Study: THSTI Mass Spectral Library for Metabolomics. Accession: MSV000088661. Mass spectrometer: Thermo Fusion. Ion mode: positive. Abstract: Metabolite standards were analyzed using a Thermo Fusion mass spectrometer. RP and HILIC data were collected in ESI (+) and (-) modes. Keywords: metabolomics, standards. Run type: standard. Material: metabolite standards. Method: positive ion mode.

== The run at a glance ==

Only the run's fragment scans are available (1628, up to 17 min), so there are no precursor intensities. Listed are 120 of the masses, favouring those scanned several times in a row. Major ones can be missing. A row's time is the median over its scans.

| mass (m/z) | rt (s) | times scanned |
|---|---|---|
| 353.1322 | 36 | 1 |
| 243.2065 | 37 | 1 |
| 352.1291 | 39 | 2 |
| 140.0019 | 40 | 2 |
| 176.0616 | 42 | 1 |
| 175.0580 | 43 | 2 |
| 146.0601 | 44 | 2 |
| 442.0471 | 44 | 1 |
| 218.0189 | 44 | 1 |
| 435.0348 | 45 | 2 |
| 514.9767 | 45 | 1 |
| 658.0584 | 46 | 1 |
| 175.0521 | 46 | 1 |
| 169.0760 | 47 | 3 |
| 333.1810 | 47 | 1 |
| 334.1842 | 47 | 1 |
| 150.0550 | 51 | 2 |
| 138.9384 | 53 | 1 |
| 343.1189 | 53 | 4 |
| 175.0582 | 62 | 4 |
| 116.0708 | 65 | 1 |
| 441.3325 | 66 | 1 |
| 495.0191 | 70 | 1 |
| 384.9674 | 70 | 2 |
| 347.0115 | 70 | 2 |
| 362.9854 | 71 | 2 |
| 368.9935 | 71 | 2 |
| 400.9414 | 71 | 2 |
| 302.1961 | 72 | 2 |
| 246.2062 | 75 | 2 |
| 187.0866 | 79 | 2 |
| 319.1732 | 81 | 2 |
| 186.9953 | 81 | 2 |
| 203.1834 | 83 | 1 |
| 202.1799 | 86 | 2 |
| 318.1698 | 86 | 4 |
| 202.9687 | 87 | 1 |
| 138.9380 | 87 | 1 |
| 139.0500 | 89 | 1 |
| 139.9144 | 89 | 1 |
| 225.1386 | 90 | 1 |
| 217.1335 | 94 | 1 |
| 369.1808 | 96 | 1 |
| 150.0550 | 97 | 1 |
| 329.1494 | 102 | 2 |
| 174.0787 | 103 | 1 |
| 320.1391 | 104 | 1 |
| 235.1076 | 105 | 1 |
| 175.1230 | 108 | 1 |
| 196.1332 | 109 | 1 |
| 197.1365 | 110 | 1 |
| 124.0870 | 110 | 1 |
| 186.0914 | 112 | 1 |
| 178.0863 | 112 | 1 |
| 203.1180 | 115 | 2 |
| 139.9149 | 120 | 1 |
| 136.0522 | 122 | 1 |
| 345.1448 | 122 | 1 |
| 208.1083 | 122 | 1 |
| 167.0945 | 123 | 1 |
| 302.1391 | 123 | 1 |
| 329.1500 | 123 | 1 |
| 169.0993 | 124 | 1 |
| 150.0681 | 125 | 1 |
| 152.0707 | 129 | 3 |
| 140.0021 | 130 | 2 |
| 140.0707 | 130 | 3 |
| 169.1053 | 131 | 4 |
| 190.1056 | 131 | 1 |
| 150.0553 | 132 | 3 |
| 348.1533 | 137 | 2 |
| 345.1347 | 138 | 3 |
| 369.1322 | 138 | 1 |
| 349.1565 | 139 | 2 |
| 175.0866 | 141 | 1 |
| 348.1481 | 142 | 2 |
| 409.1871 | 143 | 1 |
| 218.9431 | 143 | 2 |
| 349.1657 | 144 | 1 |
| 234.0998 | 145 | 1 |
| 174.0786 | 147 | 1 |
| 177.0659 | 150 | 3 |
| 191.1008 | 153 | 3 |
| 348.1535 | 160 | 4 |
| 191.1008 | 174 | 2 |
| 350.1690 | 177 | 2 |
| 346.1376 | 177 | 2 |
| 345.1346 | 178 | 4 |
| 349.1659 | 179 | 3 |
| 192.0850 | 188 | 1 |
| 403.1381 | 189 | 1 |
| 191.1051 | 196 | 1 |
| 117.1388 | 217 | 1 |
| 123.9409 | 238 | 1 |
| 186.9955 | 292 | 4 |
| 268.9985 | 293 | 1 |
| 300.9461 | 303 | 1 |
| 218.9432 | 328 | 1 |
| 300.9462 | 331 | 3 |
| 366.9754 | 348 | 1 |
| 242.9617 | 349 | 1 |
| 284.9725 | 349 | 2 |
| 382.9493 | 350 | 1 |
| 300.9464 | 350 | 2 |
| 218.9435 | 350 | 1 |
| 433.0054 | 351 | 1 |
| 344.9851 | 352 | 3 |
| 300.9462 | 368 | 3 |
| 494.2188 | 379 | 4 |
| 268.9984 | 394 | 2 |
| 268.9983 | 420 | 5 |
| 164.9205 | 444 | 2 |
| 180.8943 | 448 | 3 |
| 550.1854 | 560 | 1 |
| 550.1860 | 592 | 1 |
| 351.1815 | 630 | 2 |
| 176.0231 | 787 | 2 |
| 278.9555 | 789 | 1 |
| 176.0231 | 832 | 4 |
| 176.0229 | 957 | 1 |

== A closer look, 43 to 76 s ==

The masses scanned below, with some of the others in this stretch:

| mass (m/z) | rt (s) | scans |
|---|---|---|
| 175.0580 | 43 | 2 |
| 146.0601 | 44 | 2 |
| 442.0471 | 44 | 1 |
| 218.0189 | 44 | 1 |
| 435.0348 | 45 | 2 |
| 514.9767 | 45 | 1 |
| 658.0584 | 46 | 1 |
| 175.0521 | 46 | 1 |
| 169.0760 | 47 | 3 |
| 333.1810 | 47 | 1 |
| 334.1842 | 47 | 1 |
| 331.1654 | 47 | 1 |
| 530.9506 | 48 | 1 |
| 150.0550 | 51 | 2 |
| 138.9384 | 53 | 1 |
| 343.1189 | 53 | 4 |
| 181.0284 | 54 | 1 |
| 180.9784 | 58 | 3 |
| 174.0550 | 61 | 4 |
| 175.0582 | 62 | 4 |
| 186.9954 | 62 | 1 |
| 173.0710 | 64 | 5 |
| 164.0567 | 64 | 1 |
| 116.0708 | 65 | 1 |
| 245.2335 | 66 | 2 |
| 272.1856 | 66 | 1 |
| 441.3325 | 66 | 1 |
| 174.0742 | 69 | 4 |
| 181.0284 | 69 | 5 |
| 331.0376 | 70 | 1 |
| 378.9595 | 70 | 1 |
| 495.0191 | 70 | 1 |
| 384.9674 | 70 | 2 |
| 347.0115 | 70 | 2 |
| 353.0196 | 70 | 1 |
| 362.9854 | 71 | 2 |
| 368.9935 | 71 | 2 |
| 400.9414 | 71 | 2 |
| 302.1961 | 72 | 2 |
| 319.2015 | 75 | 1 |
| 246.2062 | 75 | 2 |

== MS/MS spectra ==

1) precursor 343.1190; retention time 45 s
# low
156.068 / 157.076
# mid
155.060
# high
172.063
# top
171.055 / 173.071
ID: Tentative composition C20H15N4O2+. Estimated probability 0.65.
Ranked candidates for C20H14N4O2 [M+H]+:
- Oc1ccc(C=NN=Cc2ccc(O)c3ncccc23)c2cccnc12, p=0.37
- Oc1cccc2ccc(C=NN=Cc3ccc4cccc(O)c4n3)nc12, p=0.18
- other, p=0.45
Peaks:
- 155.060 C10H7N2+ (C10H8N2O2 lost)
- 157.076 C10H9N2+ (C10H6N2O2 lost)
- 171.055 C10H7N2O+ (C10H8N2O lost)
- 172.063 C10H8N2O+•
- 173.071 C10H9N2O+ (C10H6N2O lost)

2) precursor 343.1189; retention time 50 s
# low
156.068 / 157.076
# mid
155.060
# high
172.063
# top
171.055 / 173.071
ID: Tentative composition C20H15N4O2+. Estimated probability 0.65.
Ranked candidates for C20H14N4O2 [M+H]+:
- Oc1ccc(C=NN=Cc2ccc(O)c3ncccc23)c2cccnc12, p=0.37
- Oc1cccc2ccc(C=NN=Cc3ccc4cccc(O)c4n3)nc12, p=0.18
- other, p=0.45
Peaks:
- 155.060 C10H7N2+ (C10H8N2O2 lost)
- 157.076 C10H9N2+ (C10H6N2O2 lost)
- 171.055 C10H7N2O+ (C10H8N2O lost)
- 172.063 C10H8N2O+•
- 173.071 C10H9N2O+ (C10H6N2O lost)

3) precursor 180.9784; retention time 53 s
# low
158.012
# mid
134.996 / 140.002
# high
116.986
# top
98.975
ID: Reads as inorganic or metal-containing ion. Estimated probability 0.80.

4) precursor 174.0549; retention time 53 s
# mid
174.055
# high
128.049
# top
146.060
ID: C10H8NO2+; most likely C10H7NO2 as [M+H]+. No structure assigned. Estimated probability 0.97.
Peaks:
- 128.049 C9H6N+ (CH2O2 lost)
- 146.060 C9H8NO+ (CO lost)
- 174.055 C10H8NO2+ (precursor)

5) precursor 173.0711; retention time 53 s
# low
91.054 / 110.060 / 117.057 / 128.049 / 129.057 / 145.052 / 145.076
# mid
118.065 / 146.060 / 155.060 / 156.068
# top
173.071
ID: Ion formula C10H9N2O+; adduct and structure open. Estimated probability 1.00.
Peaks:
- 91.054 C7H7+ (C3H2N2O lost)
- 117.057 C8H7N+•
- 118.065 C8H8N+ (C2HNO lost)
- 128.049 C9H6N+ (CH3NO lost)
- 145.052 C9H7NO+•
- 145.076 C9H9N2+ (CO lost)
- 146.060 C9H8NO+ (HCN lost)
- 155.060 C10H7N2+ (H2O lost)
- 156.068 C10H8N2+•
- 173.071 C10H9N2O+ (precursor)

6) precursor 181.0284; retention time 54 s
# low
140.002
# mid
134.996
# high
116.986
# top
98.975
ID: Probably not a sample metabolite as such: calcium adduct ion, CaC6H9N2O2+. Estimated probability 0.89.

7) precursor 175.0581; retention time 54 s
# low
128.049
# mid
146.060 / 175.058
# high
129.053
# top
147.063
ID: Ion formula C10H8NO2+; adduct and structure open. What was isolated is the M+1 isotope of that ion.

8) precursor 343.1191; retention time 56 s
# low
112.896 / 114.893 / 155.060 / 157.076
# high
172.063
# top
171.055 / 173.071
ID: Tentative composition C20H15N4O2+. Estimated probability 0.65.
Ranked candidates for C20H14N4O2 [M+H]+:
- Oc1ccc(C=NN=Cc2ccc(O)c3ncccc23)c2cccnc12, p=0.37
- Oc1cccc2ccc(C=NN=Cc3ccc4cccc(O)c4n3)nc12, p=0.18
- other, p=0.45
Peaks:
- 155.060 C10H7N2+ (C10H8N2O2 lost)
- 157.076 C10H9N2+ (C10H6N2O2 lost)
- 171.055 C10H7N2O+ (C10H8N2O lost)
- 172.063 C10H8N2O+•
- 173.071 C10H9N2O+ (C10H6N2O lost)

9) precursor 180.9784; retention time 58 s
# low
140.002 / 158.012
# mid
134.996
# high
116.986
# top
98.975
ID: Reads as inorganic or metal-containing ion. Estimated probability 0.80.

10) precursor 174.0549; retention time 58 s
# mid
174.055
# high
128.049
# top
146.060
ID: C10H8NO2+; most likely C10H7NO2 as [M+H]+. No structure assigned. Estimated probability 0.97.
Peaks:
- 128.049 C9H6N+ (CH2O2 lost)
- 146.060 C9H8NO+ (CO lost)
- 174.055 C10H8NO2+ (precursor)

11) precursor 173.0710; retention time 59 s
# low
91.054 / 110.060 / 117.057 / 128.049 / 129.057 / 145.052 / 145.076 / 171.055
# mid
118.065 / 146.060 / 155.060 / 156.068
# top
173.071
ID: Ion formula C10H9N2O+; adduct and structure open. Estimated probability 1.00.
Peaks:
- 91.054 C7H7+ (C3H2N2O lost)
- 118.065 C8H8N+ (C2HNO lost)
- 128.049 C9H6N+ (CH3NO lost)
- 145.052 C9H7NO+•
- 145.076 C9H9N2+ (CO lost)
- 146.060 C9H8NO+ (HCN lost)
- 155.060 C10H7N2+ (H2O lost)
- 156.068 C10H8N2+•
- 173.071 C10H9N2O+ (precursor)

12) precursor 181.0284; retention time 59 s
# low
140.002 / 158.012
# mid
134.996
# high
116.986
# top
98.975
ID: Probably not a sample metabolite as such: calcium adduct ion, CaC6H9N2O2+. Estimated probability 0.89.

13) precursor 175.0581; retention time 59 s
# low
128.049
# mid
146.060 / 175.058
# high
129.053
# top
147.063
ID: Ion formula C10H8NO2+; adduct and structure open. What was isolated is the M+1 isotope of that ion.

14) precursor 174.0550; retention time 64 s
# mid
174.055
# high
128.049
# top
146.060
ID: C10H8NO2+; most likely C10H7NO2 as [M+H]+. No structure assigned. Estimated probability 0.99.
Peaks:
- 128.049 C9H6N+ (CH2O2 lost)
- 146.060 C9H8NO+ (CO lost)
- 174.055 C10H8NO2+ (precursor)

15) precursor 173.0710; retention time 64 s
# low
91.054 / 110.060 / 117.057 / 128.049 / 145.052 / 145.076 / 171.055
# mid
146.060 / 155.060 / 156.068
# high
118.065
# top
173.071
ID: Ion formula C10H9N2O+; adduct and structure open. Estimated probability 1.00.
Peaks:
- 91.054 C7H7+ (C3H2N2O lost)
- 117.057 C8H7N+•
- 118.065 C8H8N+ (C2HNO lost)
- 128.049 C9H6N+ (CH3NO lost)
- 145.052 C9H7NO+•
- 145.076 C9H9N2+ (CO lost)
- 146.060 C9H8NO+ (HCN lost)
- 155.060 C10H7N2+ (H2O lost)
- 156.068 C10H8N2+•
- 173.071 C10H9N2O+ (precursor)

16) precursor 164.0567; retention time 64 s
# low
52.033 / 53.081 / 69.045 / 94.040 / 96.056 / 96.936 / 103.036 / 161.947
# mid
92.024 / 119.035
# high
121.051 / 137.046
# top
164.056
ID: C6H5N5O, seen as [M+H]+. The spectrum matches Pterin, N=c1nc(O)c2nccnc2[nH]1 (MSI level 2).
Peaks:
- 69.045 C3H5N2+ (C3HN3O lost)
- 92.024 C4H2N3+ (C2H4N2O lost)
- 94.040 C4H4N3+ (C2H2N2O lost)
- 96.056 C4H6N3+ (C2N2O lost)
- 119.035 C5H3N4+ (CH3NO lost)
- 121.051 C5H5N4+ (HNCO lost)
- 137.046 C5H5N4O+ (HCN lost)
- 164.056 C6H6N5O+ (precursor)

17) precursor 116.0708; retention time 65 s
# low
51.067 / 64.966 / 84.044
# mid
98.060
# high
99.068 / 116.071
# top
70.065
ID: C5H10NO2+; most likely C5H9NO2 as [M+H]+. No structure assigned. Estimated probability 0.97.
Ranked candidates for C5H9NO2 [M+H]+:
- Proline, O=C(O)C1CCCN1, p=0.35
- other, p=0.65
Peaks:
- 70.065 C4H8N+ (CH2O2 lost)
- 84.044 C4H6NO+ (CH4O lost)
- 98.060 C5H8NO+ (H2O lost)
- 116.071 C5H10NO2+ (precursor)

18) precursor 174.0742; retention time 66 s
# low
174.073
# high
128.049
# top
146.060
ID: C10H9N2O+; most likely C10H8N2O as [M+H]+. No structure assigned. What was isolated is the M+1 isotope of that ion. Estimated probability 0.83.

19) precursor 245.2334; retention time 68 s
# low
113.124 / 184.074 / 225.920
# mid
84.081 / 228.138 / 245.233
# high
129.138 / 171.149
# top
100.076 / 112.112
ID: C12H28N4O, seen as [M+H]+. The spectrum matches N1-acetylspermine, CC(=O)NCCCNCCCCNCCCN (MSI level 2). Compound class: Organic acids and derivatives > Carboxylic acids and derivatives.
Peaks:
- 84.081 C5H10N+ (C7H19N3O lost)
- 100.076 C5H10NO+ (piece *CCCNC(C)=O)
- 112.112 C7H14N+ (C5H15N3O lost)
- 129.138 C7H17N2+ (piece *CCCCNCCCN)
- 171.149 C9H19N2O+ (piece *CCCCNCCCNC(C)=O)
- 245.233 C12H29N4O+ (precursor)

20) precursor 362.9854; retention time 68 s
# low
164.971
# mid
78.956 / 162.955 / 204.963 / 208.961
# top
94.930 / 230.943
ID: Reads as inorganic or metal-containing ion. Estimated probability 0.80.

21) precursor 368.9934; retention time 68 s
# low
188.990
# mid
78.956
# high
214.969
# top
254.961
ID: Reads as inorganic or metal-containing ion. Estimated probability 0.80.

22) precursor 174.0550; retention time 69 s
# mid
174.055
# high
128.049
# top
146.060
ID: C10H8NO2+; most likely C10H7NO2 as [M+H]+. No structure assigned. Estimated probability 0.98.
Peaks:
- 128.049 C9H6N+ (CH2O2 lost)
- 146.060 C9H8NO+ (CO lost)
- 174.055 C10H8NO2+ (precursor)

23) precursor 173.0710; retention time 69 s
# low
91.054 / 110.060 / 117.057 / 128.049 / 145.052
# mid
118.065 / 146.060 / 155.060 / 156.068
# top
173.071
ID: Ion formula C10H9N2O+; adduct and structure open. Estimated probability 1.00.
Peaks:
- 91.054 C7H7+ (C3H2N2O lost)
- 117.057 C8H7N+•
- 118.065 C8H8N+ (C2HNO lost)
- 128.049 C9H6N+ (CH3NO lost)
- 145.052 C9H7NO+•
- 146.060 C9H8NO+ (HCN lost)
- 155.060 C10H7N2+ (H2O lost)
- 156.068 C10H8N2+•
- 173.071 C10H9N2O+ (precursor)

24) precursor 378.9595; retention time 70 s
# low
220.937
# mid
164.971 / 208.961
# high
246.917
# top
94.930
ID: Reads as inorganic or metal-containing ion. Estimated probability 0.65.

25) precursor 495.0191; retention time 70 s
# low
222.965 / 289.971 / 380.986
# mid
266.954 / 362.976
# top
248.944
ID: Reads as inorganic or metal-containing ion. Estimated probability 0.65.

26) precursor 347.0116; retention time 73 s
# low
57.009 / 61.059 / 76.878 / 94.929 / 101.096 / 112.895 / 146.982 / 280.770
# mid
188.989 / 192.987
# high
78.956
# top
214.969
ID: Reads as inorganic or metal-containing ion. Estimated probability 0.80.

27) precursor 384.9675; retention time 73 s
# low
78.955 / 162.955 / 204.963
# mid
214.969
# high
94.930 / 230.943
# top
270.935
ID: Reads as inorganic or metal-containing ion. Estimated probability 0.80.

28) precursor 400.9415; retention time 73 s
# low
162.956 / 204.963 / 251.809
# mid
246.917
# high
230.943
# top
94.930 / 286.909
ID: Reads as inorganic or metal-containing ion. Estimated probability 0.80.

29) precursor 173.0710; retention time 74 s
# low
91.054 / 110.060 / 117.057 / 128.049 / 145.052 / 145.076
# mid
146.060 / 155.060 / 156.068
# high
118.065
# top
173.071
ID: Ion formula C10H9N2O+; adduct and structure open. Estimated probability 1.00.
Peaks:
- 91.054 C7H7+ (C3H2N2O lost)
- 117.057 C8H7N+•
- 118.065 C8H8N+ (C2HNO lost)
- 128.049 C9H6N+ (CH3NO lost)
- 145.052 C9H7NO+•
- 145.076 C9H9N2+ (CO lost)
- 146.060 C9H8NO+ (HCN lost)
- 155.060 C10H7N2+ (H2O lost)
- 156.068 C10H8N2+•
- 173.071 C10H9N2O+ (precursor)

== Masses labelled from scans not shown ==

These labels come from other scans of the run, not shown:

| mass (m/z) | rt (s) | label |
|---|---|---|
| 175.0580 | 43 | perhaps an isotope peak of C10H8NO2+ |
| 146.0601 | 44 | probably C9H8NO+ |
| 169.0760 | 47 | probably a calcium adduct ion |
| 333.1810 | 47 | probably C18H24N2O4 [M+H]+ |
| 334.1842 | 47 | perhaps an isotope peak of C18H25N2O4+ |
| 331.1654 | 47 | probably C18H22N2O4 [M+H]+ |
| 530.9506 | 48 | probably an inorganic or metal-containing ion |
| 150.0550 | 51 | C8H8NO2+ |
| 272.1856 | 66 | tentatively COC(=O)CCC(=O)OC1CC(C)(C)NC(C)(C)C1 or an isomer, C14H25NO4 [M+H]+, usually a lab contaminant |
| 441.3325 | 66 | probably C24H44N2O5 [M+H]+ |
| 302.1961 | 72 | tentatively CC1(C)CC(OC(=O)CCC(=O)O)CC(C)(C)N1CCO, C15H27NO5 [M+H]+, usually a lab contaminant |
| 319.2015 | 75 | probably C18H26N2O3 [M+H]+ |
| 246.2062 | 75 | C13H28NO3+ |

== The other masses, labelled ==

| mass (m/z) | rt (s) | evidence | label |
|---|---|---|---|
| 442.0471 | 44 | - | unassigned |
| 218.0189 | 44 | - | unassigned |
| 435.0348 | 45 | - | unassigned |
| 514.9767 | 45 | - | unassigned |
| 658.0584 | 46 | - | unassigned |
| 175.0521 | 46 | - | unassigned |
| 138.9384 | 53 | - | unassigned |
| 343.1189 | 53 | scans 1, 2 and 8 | tentatively C20H15N4O2+ |
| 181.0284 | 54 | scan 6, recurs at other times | probably a calcium adduct ion (perhaps background, or a peak's tail) |
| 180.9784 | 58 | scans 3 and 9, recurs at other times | probably an inorganic or metal-containing ion (perhaps background, or a peak's tail) |
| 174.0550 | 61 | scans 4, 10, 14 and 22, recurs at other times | probably C10H7NO2 [M+H]+ (perhaps background, or a peak's tail) |
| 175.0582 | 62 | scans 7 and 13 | perhaps an isotope peak of C10H8NO2+ |
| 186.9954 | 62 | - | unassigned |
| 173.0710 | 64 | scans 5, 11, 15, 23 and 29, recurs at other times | C10H9N2O+ (perhaps background, or a peak's tail) |
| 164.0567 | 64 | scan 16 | putatively Pterin, C6H5N5O [M+H]+ |
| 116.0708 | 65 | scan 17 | probably C5H9NO2 [M+H]+ |
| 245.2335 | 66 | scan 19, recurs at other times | putatively N1-acetylspermine, C12H28N4O [M+H]+ (perhaps background, or a peak's tail) |
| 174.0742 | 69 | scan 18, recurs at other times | perhaps an isotope peak of C10H9N2O+ (perhaps background, or a peak's tail) |
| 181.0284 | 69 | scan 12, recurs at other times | probably a calcium adduct ion (perhaps background, or a peak's tail) |
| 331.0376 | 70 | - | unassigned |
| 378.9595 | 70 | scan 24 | probably an inorganic or metal-containing ion |
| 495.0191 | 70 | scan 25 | probably an inorganic or metal-containing ion |
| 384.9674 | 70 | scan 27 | probably an inorganic or metal-containing ion |
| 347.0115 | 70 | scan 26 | probably an inorganic or metal-containing ion |
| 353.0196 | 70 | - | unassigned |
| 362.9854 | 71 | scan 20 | probably an inorganic or metal-containing ion |
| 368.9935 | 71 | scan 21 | probably an inorganic or metal-containing ion |
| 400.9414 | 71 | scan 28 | probably an inorganic or metal-containing ion |